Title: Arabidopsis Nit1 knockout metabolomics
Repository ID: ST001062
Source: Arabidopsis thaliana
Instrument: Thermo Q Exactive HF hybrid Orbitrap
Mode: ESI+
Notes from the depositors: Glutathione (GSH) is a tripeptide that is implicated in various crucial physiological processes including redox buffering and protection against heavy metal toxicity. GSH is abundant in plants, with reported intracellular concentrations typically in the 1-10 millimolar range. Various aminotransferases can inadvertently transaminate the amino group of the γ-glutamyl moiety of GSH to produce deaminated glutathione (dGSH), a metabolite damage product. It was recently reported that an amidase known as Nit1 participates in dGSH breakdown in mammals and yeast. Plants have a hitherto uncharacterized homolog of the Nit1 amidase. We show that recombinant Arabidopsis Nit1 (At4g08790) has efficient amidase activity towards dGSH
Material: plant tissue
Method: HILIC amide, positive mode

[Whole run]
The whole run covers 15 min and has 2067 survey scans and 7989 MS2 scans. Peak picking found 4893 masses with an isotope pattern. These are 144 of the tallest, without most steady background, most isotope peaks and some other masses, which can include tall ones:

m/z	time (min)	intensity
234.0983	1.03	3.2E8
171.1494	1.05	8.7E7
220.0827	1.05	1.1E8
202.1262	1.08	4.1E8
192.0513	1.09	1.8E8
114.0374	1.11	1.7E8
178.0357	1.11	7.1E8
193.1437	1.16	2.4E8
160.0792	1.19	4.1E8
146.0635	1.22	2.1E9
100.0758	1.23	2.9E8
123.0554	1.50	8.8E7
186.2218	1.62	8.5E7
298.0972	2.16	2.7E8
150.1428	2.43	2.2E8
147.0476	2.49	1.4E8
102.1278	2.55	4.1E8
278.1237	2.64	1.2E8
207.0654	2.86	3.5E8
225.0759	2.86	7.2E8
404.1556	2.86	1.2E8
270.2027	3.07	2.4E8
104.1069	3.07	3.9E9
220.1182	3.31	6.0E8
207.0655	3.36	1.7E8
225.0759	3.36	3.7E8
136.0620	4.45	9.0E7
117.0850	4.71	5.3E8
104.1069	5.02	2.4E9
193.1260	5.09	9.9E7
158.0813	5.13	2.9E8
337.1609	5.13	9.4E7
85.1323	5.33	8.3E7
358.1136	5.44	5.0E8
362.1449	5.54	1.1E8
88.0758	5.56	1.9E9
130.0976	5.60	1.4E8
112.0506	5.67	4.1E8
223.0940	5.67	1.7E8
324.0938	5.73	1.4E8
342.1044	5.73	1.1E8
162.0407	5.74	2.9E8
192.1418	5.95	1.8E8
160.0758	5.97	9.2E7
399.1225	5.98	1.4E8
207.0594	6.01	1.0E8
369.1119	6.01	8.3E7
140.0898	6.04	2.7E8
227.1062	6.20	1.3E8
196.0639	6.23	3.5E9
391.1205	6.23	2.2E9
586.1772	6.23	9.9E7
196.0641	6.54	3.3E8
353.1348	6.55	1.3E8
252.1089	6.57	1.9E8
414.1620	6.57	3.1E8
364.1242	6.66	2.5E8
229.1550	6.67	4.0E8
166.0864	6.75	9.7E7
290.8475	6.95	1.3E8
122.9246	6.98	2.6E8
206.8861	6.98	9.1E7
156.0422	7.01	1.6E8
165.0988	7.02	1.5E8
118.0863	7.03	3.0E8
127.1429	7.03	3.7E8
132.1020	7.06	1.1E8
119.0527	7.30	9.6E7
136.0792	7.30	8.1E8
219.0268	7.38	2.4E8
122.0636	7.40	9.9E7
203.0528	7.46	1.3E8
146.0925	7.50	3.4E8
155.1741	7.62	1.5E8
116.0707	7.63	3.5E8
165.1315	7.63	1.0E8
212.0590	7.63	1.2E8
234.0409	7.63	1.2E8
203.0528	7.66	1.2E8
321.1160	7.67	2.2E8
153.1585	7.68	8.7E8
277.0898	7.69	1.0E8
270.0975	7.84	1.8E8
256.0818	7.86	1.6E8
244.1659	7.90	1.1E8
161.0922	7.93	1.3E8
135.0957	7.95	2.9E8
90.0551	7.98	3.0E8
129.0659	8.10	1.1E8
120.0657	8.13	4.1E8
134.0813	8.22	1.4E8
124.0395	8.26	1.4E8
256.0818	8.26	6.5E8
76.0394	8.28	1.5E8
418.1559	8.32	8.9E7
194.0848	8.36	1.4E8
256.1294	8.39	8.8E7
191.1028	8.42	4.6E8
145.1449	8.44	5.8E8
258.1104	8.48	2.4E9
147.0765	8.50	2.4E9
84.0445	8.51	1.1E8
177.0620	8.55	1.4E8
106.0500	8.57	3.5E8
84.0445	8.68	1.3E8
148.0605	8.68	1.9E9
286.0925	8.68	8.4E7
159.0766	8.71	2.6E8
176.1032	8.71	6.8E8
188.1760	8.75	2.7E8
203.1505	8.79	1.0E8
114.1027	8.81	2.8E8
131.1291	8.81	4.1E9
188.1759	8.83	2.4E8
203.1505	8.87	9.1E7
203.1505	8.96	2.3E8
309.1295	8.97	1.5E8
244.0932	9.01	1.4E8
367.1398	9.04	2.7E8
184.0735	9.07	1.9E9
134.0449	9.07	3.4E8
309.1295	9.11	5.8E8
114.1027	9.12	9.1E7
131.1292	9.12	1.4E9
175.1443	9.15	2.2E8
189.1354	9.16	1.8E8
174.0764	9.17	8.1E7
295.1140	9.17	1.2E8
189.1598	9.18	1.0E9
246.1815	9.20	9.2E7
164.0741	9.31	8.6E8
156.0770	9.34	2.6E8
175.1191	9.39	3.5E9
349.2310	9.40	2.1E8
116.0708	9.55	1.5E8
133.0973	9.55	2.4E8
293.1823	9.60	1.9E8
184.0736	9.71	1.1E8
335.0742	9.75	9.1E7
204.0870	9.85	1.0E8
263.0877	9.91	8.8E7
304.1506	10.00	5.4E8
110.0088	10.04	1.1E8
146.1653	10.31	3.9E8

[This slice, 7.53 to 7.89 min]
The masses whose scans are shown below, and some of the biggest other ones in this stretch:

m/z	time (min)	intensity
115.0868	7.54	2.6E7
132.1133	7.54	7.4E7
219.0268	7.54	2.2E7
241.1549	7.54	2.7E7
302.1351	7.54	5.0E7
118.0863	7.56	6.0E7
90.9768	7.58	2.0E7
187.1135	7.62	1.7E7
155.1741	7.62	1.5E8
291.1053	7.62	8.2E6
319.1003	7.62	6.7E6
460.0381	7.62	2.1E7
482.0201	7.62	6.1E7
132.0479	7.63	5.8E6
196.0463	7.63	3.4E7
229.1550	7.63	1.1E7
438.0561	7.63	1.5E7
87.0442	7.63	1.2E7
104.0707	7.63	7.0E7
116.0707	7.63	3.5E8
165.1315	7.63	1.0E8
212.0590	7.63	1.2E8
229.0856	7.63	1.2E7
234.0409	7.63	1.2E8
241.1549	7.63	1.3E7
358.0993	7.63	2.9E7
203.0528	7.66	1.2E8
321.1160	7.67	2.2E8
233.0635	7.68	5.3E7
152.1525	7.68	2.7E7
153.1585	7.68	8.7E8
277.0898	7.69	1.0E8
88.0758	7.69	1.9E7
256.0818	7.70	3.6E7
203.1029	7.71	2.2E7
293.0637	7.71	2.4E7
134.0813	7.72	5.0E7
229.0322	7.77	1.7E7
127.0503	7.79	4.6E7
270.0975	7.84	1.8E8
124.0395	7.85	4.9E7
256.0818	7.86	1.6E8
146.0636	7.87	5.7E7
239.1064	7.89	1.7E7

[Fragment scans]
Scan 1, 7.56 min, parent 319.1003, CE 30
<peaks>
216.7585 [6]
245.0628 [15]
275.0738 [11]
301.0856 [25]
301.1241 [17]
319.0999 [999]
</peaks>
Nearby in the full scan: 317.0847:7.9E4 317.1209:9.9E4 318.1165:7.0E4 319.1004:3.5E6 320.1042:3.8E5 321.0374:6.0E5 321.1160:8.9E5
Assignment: Likely formula C11H20O9 ([M+Na]+, ion C11H20NaO9+).

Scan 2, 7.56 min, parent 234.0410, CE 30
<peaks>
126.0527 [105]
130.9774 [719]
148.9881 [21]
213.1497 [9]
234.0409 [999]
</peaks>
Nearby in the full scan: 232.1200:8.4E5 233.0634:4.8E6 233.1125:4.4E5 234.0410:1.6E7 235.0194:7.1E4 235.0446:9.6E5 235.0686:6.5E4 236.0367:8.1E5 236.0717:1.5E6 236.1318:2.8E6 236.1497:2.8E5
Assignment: Best ion formula, uncertain: C6H13NNaO5S+.
Peak assignments:
234.0409 precursor
130.9774 C2H4NaO3S+ (C4H9NO2 lost)
126.0527 C4H9NNaO2+ (C2H4O3S lost)
Structure candidates for C6H13NO5S [M+Na]+, most likely first:
15% C[N+](C)(CCS(=O)(=O)O)CC(=O)[O-] (in silico)
85% not listed

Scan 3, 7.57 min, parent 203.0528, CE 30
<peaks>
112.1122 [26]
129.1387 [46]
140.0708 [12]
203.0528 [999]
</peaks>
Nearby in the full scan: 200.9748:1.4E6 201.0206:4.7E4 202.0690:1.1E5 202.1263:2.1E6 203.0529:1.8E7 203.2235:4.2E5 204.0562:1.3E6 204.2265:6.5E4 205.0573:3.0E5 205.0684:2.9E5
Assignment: Best ion formula, uncertain: C6H12NaO6+. This scan alone may not settle the call.

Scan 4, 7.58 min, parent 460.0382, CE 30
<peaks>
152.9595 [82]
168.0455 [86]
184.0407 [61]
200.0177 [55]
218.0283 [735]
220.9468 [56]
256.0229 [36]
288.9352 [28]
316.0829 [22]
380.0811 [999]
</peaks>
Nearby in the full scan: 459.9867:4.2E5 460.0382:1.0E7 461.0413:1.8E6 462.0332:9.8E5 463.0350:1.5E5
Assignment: Likely Glucoraphanin, C[S+]([O-])CCCCC(=NOS(=O)(=O)O)SC1OC(CO)C(O)C(O)C1O (C12H23NO10S3, [M+Na]+). Class: Organooxygen compounds.
Peak assignments:
380.0811 C12H23NNaO7S2+ (SO3 lost)
184.0407 C6H11NNaO2S+
Structure candidates for C12H23NO10S3 [M+Na]+, most likely first:
82% Glucoraphanin, C[S+]([O-])CCCCC(=NOS(=O)(=O)O)SC1OC(CO)C(O)C(O)C1O
18% not listed

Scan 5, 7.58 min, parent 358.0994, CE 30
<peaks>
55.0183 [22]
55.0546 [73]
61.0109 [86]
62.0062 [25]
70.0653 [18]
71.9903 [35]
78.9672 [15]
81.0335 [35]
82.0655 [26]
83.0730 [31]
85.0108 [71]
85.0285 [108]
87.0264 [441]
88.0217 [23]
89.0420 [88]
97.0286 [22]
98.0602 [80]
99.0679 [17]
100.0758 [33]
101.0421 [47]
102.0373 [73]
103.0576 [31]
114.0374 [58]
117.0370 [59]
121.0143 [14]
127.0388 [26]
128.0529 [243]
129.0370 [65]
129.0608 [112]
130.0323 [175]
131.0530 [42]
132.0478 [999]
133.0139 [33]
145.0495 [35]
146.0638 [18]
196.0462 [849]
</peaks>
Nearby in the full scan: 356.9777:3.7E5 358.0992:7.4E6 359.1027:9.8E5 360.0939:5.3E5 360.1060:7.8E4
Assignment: [M+H]+ of C12H23NO7S2; a weak lead is CS(=O)CCCCC(=NO)SC1OC(CO)C(O)C(O)C1O or something close to it. Class: Organooxygen compounds.
Peak assignments:
196.0462 C6H14NO2S2+ (C6H10O5 lost)
132.0478 C5H10NOS+
131.0530 C6H11OS+
130.0323 C5H8NOS+
129.0370 C6H9OS+
128.0529 C6H10NS+
117.0370 C5H9OS+
114.0374 C5H8NS+
102.0373 C4H8NS+
101.0421 C5H9S+
98.0602 C5H8NO+
89.0420 C4H9S+
87.0264 C4H7S+
85.0285 C4H5O2+
85.0108 C4H5S+
61.0109 C2H5S+
55.0546 C4H7+
Structure candidates for C12H23NO7S2 [M+H]+, most likely first:
40% CS(=O)CCCCC(=NO)SC1OC(CO)C(O)C(O)C1O
60% not listed

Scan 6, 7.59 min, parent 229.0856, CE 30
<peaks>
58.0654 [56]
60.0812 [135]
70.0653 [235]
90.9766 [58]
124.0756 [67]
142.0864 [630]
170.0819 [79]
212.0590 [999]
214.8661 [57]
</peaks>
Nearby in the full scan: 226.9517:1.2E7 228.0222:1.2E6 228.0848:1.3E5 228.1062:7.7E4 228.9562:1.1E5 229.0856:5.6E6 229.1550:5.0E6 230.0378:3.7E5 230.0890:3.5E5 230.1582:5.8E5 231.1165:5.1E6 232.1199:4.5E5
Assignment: Elutes with scan 2, and the two masses fit one molecule, C6H13NO5S, as [M+Na]+ there and [M+NH4]+ here. Without that clue: Candidate ion formulas, none certain: C8H14N4O2P+ 0.09. Losses from the precursor: NH3 to 212.0590. Fragments with one fitting formula: 124.0756 C7H10NO+, 70.0653 C4H8N+, 60.0812 C3H10N+, 58.0654 C3H8N+. Commonly read as 70.0653 (proline immonium), though other structures fit.

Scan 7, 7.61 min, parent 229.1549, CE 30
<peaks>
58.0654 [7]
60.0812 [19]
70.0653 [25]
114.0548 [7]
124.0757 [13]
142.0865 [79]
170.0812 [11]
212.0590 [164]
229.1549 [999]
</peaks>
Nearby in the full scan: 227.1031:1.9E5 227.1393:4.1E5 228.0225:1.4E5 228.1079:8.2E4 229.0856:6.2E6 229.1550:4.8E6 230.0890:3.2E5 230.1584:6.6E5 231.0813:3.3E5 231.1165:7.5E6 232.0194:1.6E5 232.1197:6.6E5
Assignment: Best ion formula, uncertain: C11H21N2O3+. The spectrum may be mixed.

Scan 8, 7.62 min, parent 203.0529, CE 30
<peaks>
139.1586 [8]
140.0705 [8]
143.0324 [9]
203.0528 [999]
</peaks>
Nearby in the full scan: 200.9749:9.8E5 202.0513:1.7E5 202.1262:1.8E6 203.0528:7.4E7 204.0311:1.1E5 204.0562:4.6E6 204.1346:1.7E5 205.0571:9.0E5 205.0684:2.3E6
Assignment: Likely formula C6H12O6 ([M+Na]+, ion C6H12NaO6+).

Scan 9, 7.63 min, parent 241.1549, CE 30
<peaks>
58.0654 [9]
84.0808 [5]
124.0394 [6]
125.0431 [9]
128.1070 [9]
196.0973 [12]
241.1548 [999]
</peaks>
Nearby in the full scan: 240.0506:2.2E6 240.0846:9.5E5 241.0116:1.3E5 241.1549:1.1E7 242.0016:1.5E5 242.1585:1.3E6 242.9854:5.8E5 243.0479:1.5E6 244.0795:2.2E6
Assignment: Best ion formula, uncertain: C12H21N2O3+.
Peak assignments:
241.1548 precursor
196.0973 C10H14NO3+ (C2H7N lost)
128.1070 C7H14NO+ (C5H7NO2 lost)
124.0394 C6H6NO2+ (C6H15NO lost)
84.0808 C5H10N+ (C7H11NO3 lost)
58.0654 C3H8N+ (C9H13NO3 lost)

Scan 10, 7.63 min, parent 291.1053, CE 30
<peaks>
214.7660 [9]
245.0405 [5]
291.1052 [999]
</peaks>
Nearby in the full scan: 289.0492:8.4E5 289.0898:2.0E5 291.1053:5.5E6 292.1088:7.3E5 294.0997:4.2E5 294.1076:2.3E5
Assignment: Best ion formula, uncertain: C10H20NaO8+. Another ion of the same compound would help confirm this.

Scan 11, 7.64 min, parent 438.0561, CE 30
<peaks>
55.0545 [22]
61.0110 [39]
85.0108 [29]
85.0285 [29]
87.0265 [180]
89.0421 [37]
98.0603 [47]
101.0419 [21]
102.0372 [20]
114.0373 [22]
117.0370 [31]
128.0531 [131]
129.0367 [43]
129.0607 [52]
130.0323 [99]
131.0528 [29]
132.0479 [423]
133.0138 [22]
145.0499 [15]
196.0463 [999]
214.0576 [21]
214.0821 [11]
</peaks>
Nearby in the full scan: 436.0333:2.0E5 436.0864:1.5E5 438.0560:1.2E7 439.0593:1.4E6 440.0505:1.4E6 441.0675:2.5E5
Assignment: Elutes with scan 4, and together they fit one molecule, C12H23NO10S3, as [M+Na]+ there and [M+H]+ here. Level 2: Glucoraphanin | C12H23NO10S3 | [M+H]+ | CS(=O)CCCCC(=NOS(=O)(=O)O)SC1OC(CO)C(O)C(O)C1O A positional isomer or stereoisomer could give the same spectrum. (Organooxygen compounds).
Peak assignments:
145.0499 C6H9O4+
132.0479 C5H10NOS+
131.0528 C6H11OS+
130.0323 C5H8NOS+
129.0367 C6H9OS+
128.0531 C6H10NS+
117.0370 C5H9OS+
114.0373 C5H8NS+
102.0372 C4H8NS+
101.0419 C5H9S+
98.0603 C5H8NO+
89.0421 C4H9S+
87.0265 C4H7S+
85.0285 C4H5O2+
85.0108 C4H5S+
61.0110 C2H5S+
55.0545 C4H7+

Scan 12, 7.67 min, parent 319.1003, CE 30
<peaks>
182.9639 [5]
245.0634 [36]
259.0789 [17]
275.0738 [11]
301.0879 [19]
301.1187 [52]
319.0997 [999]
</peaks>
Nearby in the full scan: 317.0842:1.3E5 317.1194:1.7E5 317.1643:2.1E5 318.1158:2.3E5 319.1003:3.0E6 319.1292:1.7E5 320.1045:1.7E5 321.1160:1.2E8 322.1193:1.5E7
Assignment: Likely formula C11H20O9 ([M+Na]+, ion C11H20NaO9+).

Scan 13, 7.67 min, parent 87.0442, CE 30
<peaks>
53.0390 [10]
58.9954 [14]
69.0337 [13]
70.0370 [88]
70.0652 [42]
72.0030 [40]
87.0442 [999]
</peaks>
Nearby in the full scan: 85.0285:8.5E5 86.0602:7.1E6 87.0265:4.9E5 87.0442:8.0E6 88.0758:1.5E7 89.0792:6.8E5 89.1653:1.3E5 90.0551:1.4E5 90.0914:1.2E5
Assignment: Losses from the precursor: H2O to 69.0337. Fragments with one fitting formula: 69.0337 C4H5O+, 53.0390 C4H5+.

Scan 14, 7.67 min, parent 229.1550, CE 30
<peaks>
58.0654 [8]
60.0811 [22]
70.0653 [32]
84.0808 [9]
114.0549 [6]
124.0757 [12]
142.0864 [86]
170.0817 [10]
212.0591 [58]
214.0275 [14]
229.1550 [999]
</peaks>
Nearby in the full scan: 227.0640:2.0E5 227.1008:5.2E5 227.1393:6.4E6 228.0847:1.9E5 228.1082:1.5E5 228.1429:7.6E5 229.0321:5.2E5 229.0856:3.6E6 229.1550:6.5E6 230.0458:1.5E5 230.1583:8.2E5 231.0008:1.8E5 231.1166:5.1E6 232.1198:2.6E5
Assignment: Best ion formula, uncertain: C11H21N2O3+. Class: Carboxylic acids and derivatives.
Peak assignments:
229.1550 precursor
170.0817 C8H12NO3+ (C3H9N lost)
142.0864 C7H12NO2+ (C4H9NO lost)
124.0757 C7H10NO+ (C4H11NO2 lost)
114.0549 C5H8NO2+ (C6H13NO lost)
84.0808 C5H10N+ (C6H11NO3 lost)
70.0653 C4H8N+ (C7H13NO3 lost)
60.0811 C3H10N+ (C8H11NO3 lost)
58.0654 C3H8N+ (C8H13NO3 lost)
Structure candidates for C11H20N2O3 [M]+, most likely first:
10% Tmap, CC(C(=O)N1CCCC1C(=O)[O-])[N+](C)(C)C
90% not listed

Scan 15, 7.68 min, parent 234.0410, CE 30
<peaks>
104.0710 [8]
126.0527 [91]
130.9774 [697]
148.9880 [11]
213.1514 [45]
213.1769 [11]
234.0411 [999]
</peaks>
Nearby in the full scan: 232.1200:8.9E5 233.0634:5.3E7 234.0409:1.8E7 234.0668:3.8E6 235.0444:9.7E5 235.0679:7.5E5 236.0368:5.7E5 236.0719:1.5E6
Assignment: Best ion formula, uncertain: C6H13NNaO5S+.
Peak assignments:
234.0411 precursor
130.9774 C2H4NaO3S+ (C4H9NO2 lost)
126.0527 C4H9NNaO2+ (C2H4O3S lost)
Structure candidates for C6H13NO5S [M+Na]+, most likely first:
15% C[N+](C)(CCS(=O)(=O)O)CC(=O)[O-] (in silico)
85% not listed

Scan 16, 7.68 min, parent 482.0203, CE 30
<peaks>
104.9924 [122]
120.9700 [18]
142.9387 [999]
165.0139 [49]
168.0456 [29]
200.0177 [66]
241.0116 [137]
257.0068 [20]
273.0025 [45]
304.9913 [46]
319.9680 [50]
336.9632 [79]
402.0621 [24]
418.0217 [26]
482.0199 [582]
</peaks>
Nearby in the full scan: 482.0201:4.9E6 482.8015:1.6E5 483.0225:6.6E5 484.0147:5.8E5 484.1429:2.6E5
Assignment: Elutes with scan 4, and together they fit one molecule, C12H23NO10S3, as [M+Na]+ there and [M+2Na-H]+ here. Without that clue: Unknown.

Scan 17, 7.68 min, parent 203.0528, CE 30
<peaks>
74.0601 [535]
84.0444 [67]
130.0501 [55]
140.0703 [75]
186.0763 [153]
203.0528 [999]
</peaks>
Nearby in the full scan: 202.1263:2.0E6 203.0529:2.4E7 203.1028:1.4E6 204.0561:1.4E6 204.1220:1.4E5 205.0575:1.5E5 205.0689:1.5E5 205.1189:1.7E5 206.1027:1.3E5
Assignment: Best ion formula, uncertain: C6H12NaO6+.

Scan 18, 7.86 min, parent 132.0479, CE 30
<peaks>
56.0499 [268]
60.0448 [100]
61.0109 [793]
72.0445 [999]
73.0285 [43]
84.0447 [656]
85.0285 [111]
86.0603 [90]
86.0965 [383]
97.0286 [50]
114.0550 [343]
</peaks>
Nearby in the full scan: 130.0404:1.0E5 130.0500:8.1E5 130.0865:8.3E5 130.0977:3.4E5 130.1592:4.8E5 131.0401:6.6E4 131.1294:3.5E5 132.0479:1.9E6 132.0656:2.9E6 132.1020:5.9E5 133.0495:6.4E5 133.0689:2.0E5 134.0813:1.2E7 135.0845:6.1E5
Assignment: Losses from the precursor: CH4S to 84.0447. Fragments with one fitting formula: 86.0603 C4H8NO+, 84.0447 C4H6NO+, 72.0445 C3H6NO+, 60.0448 C2H6NO+, 56.0499 C3H6N+. Commonly read as 84.0447 (glutamate or glutamine fragment), though other structures fit. The spectrum may be mixed.

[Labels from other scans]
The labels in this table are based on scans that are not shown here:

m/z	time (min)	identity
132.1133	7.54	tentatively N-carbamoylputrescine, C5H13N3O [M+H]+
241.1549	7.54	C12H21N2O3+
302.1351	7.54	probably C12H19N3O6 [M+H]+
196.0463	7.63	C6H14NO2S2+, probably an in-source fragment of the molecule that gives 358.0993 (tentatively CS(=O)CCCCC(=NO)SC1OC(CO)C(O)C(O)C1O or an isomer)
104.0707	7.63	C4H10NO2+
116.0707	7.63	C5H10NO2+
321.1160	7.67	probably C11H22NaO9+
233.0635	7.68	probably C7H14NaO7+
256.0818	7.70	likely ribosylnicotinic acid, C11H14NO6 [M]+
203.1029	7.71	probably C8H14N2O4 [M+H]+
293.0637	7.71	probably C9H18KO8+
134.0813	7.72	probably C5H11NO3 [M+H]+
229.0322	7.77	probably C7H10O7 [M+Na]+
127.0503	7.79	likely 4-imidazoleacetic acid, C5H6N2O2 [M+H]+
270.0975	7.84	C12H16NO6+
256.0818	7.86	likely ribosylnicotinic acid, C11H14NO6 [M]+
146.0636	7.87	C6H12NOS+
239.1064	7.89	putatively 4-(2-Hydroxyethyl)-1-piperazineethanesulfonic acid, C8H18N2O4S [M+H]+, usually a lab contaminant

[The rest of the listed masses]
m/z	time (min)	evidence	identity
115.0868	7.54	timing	probably [M+H-NH3]+ of the molecule that gives 132.1133 (tentatively N-carbamoylputrescine)
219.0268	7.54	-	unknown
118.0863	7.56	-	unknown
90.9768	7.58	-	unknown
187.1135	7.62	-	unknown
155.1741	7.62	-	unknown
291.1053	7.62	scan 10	tentatively C10H20NaO8+
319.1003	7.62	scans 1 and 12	probably C11H20O9 [M+Na]+
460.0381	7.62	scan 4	likely Glucoraphanin, C12H23NO10S3 [M+Na]+
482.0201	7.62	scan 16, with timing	probably [M+2Na-H]+ of the molecule that gives 460.0381 (likely Glucoraphanin)
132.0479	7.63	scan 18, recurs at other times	unknown (perhaps background, or a peak's tail)
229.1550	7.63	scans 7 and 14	tentatively C11H21N2O3+ (the spectrum may be mixed)
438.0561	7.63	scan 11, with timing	probably [M+H]+ of the molecule that gives 460.0381 (likely Glucoraphanin)
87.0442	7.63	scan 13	unknown
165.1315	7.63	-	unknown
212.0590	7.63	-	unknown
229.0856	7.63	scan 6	unknown
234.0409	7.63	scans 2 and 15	tentatively C6H13NNaO5S+
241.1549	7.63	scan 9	tentatively C12H21N2O3+
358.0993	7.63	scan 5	tentatively CS(=O)CCCCC(=NO)SC1OC(CO)C(O)C(O)C1O or an isomer, C12H23NO7S2 [M+H]+
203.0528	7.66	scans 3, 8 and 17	probably C6H12O6 [M+Na]+
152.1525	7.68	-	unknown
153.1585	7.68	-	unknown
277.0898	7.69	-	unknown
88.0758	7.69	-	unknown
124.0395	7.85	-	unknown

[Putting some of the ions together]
- At 7.54 min, 2 masses probably come from one molecule, tentatively N-carbamoylputrescine (C5H13N3O): 132.1133 [M+H]+ and 115.0868 [M+H-NH3]+.
- At 7.62 min, 3 masses probably come from one molecule, likely Glucoraphanin (C12H23NO10S3): 460.0381 [M+Na]+, 438.0561 [M+H]+ and 482.0201 [M+2Na-H]+.
- At 7.63 min, 2 masses probably come from one molecule, tentatively CS(=O)CCCCC(=NO)SC1OC(CO)C(O)C(O)C1O or an isomer (C12H23NO7S2): 358.0993 [M+H]+ and 196.0463 fragment.